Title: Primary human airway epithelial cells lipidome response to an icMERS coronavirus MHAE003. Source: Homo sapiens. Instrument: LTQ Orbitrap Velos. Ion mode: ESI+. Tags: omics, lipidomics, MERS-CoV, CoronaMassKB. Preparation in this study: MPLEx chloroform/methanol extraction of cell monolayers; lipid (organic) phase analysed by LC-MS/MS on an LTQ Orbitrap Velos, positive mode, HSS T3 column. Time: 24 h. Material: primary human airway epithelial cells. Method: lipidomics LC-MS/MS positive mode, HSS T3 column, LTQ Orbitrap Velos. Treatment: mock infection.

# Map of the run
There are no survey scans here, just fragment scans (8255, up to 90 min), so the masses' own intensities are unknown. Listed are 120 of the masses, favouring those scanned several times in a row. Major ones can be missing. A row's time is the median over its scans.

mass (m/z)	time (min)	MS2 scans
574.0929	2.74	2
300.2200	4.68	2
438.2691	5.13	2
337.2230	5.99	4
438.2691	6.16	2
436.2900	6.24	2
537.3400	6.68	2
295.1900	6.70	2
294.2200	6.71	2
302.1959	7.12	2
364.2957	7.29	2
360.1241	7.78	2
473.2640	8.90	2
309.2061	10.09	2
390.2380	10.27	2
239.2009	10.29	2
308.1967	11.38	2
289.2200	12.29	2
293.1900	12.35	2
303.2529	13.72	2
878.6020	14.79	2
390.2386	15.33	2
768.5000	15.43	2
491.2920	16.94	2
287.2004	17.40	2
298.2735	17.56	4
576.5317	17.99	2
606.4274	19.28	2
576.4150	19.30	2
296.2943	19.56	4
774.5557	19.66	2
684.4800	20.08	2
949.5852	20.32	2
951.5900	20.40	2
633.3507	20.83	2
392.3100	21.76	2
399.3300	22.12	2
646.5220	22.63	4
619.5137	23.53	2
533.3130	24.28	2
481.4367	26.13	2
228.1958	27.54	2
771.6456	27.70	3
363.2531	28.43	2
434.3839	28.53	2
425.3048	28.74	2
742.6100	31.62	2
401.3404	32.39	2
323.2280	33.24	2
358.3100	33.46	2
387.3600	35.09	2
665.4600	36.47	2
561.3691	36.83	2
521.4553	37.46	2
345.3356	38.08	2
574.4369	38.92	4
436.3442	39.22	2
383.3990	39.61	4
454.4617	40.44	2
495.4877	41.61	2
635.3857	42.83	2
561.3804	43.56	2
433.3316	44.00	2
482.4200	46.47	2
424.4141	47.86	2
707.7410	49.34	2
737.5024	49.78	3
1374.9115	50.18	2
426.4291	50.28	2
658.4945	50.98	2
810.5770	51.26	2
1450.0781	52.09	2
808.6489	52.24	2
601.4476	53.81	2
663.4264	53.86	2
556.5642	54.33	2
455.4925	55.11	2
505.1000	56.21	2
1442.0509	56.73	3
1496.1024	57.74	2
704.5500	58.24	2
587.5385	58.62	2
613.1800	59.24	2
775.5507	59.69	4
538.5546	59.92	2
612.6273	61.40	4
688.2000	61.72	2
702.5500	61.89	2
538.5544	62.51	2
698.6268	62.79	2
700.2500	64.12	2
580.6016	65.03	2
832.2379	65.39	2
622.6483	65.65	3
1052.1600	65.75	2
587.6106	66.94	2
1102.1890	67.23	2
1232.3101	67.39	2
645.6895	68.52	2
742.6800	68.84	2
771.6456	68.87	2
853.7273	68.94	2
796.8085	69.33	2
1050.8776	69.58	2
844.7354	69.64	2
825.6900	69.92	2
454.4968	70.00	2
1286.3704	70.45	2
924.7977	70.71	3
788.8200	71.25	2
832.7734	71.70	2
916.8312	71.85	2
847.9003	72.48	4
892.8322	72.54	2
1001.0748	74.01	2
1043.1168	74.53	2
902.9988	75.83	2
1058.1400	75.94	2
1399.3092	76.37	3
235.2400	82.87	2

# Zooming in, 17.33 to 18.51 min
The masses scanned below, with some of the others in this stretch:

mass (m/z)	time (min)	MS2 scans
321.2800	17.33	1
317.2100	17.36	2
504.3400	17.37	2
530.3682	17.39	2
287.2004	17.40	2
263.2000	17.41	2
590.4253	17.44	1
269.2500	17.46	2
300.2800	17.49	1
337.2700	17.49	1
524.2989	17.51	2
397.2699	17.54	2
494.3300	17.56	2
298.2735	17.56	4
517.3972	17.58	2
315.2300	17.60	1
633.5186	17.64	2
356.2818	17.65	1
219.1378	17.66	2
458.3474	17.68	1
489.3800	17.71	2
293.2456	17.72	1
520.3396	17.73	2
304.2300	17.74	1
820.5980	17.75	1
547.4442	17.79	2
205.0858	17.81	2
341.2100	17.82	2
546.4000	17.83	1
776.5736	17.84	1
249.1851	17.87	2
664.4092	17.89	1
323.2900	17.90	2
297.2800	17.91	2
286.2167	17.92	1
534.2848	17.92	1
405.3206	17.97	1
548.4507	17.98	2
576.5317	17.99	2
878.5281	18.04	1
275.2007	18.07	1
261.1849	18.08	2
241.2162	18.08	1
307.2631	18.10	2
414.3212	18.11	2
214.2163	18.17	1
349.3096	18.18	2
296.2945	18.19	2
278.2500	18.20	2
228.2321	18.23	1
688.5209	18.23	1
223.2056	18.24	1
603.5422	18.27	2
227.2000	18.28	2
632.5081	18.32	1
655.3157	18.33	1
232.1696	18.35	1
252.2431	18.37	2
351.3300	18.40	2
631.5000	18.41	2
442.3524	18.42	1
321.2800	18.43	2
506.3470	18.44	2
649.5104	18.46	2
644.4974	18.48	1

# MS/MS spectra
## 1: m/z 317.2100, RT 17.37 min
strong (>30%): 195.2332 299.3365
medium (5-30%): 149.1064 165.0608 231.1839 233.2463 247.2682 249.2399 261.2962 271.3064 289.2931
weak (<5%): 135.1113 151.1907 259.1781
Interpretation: The ion is C20H29O3+. This scan alone may not settle the call. Some main peaks are unassigned, so the spectrum may be mixed.

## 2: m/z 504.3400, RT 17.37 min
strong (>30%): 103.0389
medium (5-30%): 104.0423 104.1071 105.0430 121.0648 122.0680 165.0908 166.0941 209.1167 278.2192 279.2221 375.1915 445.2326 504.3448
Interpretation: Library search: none. Formula: undetermined. By mass alone: 104.1071 C5H14NO+, 103.0389 C4H7O3+.

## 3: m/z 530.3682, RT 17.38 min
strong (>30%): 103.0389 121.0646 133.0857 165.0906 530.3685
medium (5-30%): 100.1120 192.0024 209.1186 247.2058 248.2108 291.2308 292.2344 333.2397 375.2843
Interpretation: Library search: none. Formula: undetermined. By mass alone: 103.0389 C4H7O3+, 100.1120 C6H14N+.

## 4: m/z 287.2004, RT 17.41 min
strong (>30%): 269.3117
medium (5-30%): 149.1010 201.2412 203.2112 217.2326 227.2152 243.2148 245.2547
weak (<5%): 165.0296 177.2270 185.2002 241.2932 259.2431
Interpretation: The ion is C19H27O2+. This scan alone may not settle the call. Some main peaks are unassigned, so the spectrum may be mixed.

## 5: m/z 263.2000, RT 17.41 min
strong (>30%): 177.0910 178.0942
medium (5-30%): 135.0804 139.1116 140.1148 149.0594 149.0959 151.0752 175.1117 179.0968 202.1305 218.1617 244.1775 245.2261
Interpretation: Tentative composition C17H27O2+.

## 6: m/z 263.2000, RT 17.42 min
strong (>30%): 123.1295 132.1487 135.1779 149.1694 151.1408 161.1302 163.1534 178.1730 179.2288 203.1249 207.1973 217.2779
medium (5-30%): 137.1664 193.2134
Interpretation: Tentative composition C17H27O2+.

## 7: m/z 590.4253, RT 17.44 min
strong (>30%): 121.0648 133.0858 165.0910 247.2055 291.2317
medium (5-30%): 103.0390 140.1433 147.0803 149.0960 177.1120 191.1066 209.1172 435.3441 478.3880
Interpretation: [M+NH4]+ of C31H56O9; a weak lead is CCCCCCCCCc1ccc(OCCOCCOCCOCCOCCOCCOCCOCCO)cc1 or something close to it. Estimated probability 0.51.
Candidates for C31H56O9 [M+NH4]+, with the chance of each: CCCCCCCCCc1ccc(OCCOCCOCCOCCOCCOCCOCCOCCO)cc1 26% | CCCCCCC(C)(C)c1ccc(OCCOCCOCCOCCOCCOCCOCCOCCO)cc1 11% | other 63%
Fragment ions: 103.0390 C4H7O3+ | 121.0648 C8H9O+ | 147.0803 C10H11O+ | 149.0960 C10H13O+ | 165.0910 C10H13O2+ | 191.1066 C12H15O2+ | 209.1172 C12H17O3+ | 247.2055 C17H27O+ | 291.2317 C19H31O2+ | 478.3880 C29H52NO4+

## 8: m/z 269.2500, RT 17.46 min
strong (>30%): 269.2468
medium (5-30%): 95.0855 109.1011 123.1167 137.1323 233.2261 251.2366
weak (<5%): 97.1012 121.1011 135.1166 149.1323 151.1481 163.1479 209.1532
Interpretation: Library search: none. Formula: undetermined.

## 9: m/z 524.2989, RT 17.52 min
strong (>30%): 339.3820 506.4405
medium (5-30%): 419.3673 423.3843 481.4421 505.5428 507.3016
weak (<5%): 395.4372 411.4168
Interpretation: The ion is C24H47NO9P+. This scan alone may not settle the call. Some main peaks are unassigned, so the spectrum may be mixed.

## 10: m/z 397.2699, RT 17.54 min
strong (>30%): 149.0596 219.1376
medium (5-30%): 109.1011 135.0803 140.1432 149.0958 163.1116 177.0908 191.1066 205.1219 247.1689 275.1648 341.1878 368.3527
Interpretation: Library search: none. Formula: undetermined. By mass alone: 140.1432 C9H18N+, 109.1011 C8H13+.

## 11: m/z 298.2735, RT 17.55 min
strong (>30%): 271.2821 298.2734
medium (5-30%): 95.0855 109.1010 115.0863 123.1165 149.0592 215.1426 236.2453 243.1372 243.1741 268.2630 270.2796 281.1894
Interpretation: Tentative composition C18H36NO2+.

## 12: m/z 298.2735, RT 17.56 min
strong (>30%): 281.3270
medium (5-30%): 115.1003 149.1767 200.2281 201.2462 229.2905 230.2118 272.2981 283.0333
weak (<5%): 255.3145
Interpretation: The ion is C18H36NO2+. Some main peaks are unassigned, so the spectrum may be mixed.

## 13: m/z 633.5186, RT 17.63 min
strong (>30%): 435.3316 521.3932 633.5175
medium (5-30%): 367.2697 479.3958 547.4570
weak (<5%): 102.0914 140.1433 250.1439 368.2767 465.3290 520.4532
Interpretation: Reads as inorganic or metal-containing ion. This scan alone may not settle the call. Estimated probability 0.77.

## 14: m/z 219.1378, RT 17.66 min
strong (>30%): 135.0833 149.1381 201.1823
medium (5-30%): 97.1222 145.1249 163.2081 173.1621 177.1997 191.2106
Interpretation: Tentative composition C14H19O2+. This scan alone may not settle the call. Some main peaks are unassigned, so the spectrum may be mixed.

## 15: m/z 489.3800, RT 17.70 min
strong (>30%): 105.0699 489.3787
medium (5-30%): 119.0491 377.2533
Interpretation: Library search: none. Formula candidates: C27H53O7+ 0.12. By mass alone: 105.0699 C8H9+.

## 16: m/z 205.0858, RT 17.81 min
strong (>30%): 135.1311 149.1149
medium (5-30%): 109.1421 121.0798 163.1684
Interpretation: The ion is C12H13O3+. This scan alone may not settle the call. Some main peaks are unassigned, so the spectrum may be mixed.

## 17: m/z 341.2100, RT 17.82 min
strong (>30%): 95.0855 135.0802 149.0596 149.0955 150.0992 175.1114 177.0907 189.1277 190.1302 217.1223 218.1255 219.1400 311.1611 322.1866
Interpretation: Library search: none. Formula: undetermined. By mass alone: 95.0855 C7H11+.

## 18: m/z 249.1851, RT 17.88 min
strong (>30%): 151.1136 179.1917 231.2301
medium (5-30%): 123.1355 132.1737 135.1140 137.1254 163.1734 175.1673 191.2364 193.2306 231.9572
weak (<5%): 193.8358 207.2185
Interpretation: The ion is C16H25O2+. This scan alone may not settle the call. Some main peaks are unassigned, so the spectrum may be mixed.

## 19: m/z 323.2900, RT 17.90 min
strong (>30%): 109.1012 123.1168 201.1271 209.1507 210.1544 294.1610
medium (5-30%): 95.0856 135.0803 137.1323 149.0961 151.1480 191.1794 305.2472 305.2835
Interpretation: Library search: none. Formula: undetermined. By mass alone: 123.1168 C9H15+, 109.1012 C8H13+, 95.0856 C7H11+.

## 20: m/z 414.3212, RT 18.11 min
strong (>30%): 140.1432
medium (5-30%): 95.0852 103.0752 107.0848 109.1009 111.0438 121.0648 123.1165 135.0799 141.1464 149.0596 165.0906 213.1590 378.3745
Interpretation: Tentative composition C23H44NO5+. This scan alone may not settle the call. Estimated probability 0.83.
Fragment ions: 95.0852 C7H11+ | 103.0752 C5H11O2+ | 107.0848 C8H11+ | 109.1009 C8H13+ | 111.0438 C6H7O2+ | 121.0648 C8H9O+ | 123.1165 C9H15+ | 135.0799 C9H11O+ | 140.1432 C9H18N+ | 149.0596 C9H9O2+ | 165.0906 C10H13O2+

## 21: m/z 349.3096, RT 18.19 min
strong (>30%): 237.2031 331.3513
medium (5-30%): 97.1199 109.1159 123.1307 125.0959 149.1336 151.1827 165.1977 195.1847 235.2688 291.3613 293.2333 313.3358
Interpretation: The ion is C23H41O2+. This scan alone may not settle the call. Some main peaks are unassigned, so the spectrum may be mixed.

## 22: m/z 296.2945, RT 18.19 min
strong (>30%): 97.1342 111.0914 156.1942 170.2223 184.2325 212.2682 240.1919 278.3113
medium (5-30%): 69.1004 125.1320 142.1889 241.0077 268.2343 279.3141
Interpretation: The ion is C19H38NO+. This scan alone may not settle the call. Some main peaks are unassigned, so the spectrum may be mixed.

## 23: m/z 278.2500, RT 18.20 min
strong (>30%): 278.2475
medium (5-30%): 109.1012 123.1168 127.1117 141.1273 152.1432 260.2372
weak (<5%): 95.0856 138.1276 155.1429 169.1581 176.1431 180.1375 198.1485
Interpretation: Tentative composition C18H32NO+. Estimated probability 0.79.
Fragment ions: 95.0856 C7H11+ | 109.1012 C8H13+ | 123.1168 C9H15+ | 127.1117 C8H15O+ | 138.1276 C9H16N+ | 141.1273 C9H17O+ | 152.1432 C10H18N+ | 155.1429 C10H19O+ | 169.1581 C11H21O+ | 176.1431 C12H18N+ | 180.1375 C11H18NO+ loss of C7H14 | 260.2372 C18H30N+ loss of H2O | 278.2475 C18H32NO+ (precursor)

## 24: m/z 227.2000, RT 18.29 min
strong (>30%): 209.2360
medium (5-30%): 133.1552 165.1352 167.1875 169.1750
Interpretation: Tentative composition C14H27O2+. Some main peaks are unassigned, so the spectrum may be mixed.

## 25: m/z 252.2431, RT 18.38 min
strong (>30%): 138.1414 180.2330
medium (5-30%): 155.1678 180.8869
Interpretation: The ion is C15H30N3+. This scan alone may not settle the call. Some main peaks are unassigned, so the spectrum may be mixed.

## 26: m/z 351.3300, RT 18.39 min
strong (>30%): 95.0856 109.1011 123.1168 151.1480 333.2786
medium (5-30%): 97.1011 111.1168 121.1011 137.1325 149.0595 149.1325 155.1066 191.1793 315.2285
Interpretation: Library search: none. Formula: undetermined. By mass alone: 151.1480 C11H19+, 149.1325 C11H17+, 137.1325 C10H17+, 123.1168 C9H15+, 121.1011 C9H13+, 111.1168 C8H15+, 109.1011 C8H13+, 97.1011 C7H13+, 95.0856 C7H11+.

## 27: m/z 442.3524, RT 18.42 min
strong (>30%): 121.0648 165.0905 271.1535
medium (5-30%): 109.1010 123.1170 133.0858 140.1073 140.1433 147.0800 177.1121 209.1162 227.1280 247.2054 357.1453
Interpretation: Ion C25H48NO5+, likely [M+NH4]+ of C25H44O5; structure open. Estimated probability 0.90.
Fragment ions: 109.1010 C8H13+ | 121.0648 C8H9O+ | 123.1170 C9H15+ | 147.0800 C10H11O+ | 165.0905 C10H13O2+ | 209.1162 C12H17O3+ | 227.1280 C12H19O4+ | 271.1535 C14H23O5+

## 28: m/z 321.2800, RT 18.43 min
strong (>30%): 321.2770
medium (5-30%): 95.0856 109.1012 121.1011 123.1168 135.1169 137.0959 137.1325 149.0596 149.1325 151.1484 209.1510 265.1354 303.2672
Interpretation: Tentative composition C21H37O2+. Estimated probability 0.74.
Fragment ions: 95.0856 C7H11+ | 109.1012 C8H13+ | 121.1011 C9H13+ | 123.1168 C9H15+ | 135.1169 C10H15+ | 137.0959 C9H13O+ | 137.1325 C10H17+ | 149.1325 C11H17+ | 151.1484 C11H19+ | 303.2672 C21H35O+ loss of H2O | 321.2770 C21H37O2+ (precursor)

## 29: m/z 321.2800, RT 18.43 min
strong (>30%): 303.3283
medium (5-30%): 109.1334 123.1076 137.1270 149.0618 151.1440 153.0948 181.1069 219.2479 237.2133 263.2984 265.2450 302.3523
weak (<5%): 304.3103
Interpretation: Tentative composition C21H37O2+. This scan alone may not settle the call. Some main peaks are unassigned, so the spectrum may be mixed.

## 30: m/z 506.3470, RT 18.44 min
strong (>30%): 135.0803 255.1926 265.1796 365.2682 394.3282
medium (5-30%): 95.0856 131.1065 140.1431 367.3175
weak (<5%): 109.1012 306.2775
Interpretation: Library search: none. Formula: undetermined. By mass alone: 140.1431 C9H18N+, 95.0856 C7H11+.

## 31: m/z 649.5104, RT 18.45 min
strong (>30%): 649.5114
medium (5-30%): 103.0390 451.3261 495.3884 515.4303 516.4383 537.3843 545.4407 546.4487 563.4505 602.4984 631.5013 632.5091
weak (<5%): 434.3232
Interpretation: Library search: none. Formula: undetermined. Neutral losses: H2O to 631.5013. By mass alone: 103.0390 C4H7O3+.

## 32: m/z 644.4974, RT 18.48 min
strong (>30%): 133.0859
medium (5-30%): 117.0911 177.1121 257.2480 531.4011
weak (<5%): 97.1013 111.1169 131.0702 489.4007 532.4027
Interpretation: [M+NH4]+ of C32H66O11; a weak lead is CCCCCCCCCCCCOCCOCCOCCOCCOCCOCCOCCOCCOCCOCCO or something close to it. Estimated probability 0.69. Likely class: Organooxygen compounds.
Fragment ions: 97.1013 C7H13+ | 111.1169 C8H15+ | 117.0911 C6H13O2+ | 131.0702 C6H11O3+ | 133.0859 C6H13O3+ | 177.1121 C8H17O4+ | 257.2480 C16H33O2+

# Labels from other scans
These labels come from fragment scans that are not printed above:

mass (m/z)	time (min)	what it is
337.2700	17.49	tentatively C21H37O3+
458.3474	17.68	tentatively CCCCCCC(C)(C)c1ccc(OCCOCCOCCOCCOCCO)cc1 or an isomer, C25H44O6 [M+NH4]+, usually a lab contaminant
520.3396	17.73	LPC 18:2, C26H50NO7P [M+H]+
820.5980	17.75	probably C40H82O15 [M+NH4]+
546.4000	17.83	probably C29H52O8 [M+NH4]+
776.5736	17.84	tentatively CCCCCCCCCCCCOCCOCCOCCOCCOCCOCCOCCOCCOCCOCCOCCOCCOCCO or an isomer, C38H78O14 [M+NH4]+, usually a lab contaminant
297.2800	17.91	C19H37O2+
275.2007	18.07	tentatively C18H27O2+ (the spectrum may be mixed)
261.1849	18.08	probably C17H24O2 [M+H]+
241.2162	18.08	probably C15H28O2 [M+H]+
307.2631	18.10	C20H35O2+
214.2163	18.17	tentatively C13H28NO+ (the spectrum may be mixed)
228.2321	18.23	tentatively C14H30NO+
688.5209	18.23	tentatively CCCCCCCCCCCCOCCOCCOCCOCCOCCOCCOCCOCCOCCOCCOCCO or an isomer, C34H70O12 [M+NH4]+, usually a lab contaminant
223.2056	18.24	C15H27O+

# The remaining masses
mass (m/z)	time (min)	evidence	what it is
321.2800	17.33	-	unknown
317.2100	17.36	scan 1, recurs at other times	probably C20H29O3+ (the spectrum may be mixed) (perhaps background, or a peak's tail)
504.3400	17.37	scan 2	unknown
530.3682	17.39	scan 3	unknown
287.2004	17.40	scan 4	probably C19H27O2+ (the spectrum may be mixed)
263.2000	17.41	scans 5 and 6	tentatively C17H27O2+
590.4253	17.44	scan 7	tentatively CCCCCCCCCc1ccc(OCCOCCOCCOCCOCCOCCOCCOCCO)cc1 or an isomer, C31H56O9 [M+NH4]+, usually a lab contaminant
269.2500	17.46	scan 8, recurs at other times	unknown (perhaps background, or a peak's tail)
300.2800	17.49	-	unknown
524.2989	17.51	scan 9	probably C24H47NO9P+ (the spectrum may be mixed)
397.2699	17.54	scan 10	unknown
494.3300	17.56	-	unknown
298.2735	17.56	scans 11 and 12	tentatively C18H36NO2+
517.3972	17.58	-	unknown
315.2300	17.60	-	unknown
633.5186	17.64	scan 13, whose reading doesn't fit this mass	unknown
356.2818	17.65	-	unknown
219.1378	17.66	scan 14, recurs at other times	tentatively C14H19O2+ (the spectrum may be mixed) (perhaps background, or a peak's tail)
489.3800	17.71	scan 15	unknown
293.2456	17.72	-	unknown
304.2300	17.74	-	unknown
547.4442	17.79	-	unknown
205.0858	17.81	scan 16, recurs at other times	probably C12H13O3+ (the spectrum may be mixed) (perhaps background, or a peak's tail)
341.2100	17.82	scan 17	unknown
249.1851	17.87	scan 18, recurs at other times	probably C16H25O2+ (the spectrum may be mixed) (perhaps background, or a peak's tail)
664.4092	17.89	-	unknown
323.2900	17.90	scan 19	unknown
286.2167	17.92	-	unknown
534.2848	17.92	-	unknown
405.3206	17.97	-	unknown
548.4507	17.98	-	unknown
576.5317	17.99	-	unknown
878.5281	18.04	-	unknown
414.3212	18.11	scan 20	tentatively C23H44NO5+
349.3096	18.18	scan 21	probably C23H41O2+ (the spectrum may be mixed)
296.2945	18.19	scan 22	probably C19H38NO+ (the spectrum may be mixed)
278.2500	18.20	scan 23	tentatively C18H32NO+
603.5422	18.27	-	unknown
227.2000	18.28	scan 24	tentatively C14H27O2+ (the spectrum may be mixed)
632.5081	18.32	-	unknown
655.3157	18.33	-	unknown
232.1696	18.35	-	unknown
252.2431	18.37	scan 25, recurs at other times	probably C15H30N3+ (the spectrum may be mixed) (perhaps background, or a peak's tail)
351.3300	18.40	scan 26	unknown
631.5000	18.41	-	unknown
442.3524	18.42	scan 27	probably C25H44O5 [M+NH4]+
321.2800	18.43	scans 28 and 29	tentatively C21H37O2+
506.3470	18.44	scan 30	unknown
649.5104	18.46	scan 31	unknown
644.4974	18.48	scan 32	tentatively CCCCCCCCCCCCOCCOCCOCCOCCOCCOCCOCCOCCOCCOCCO or an isomer, C32H66O11 [M+NH4]+, usually a lab contaminant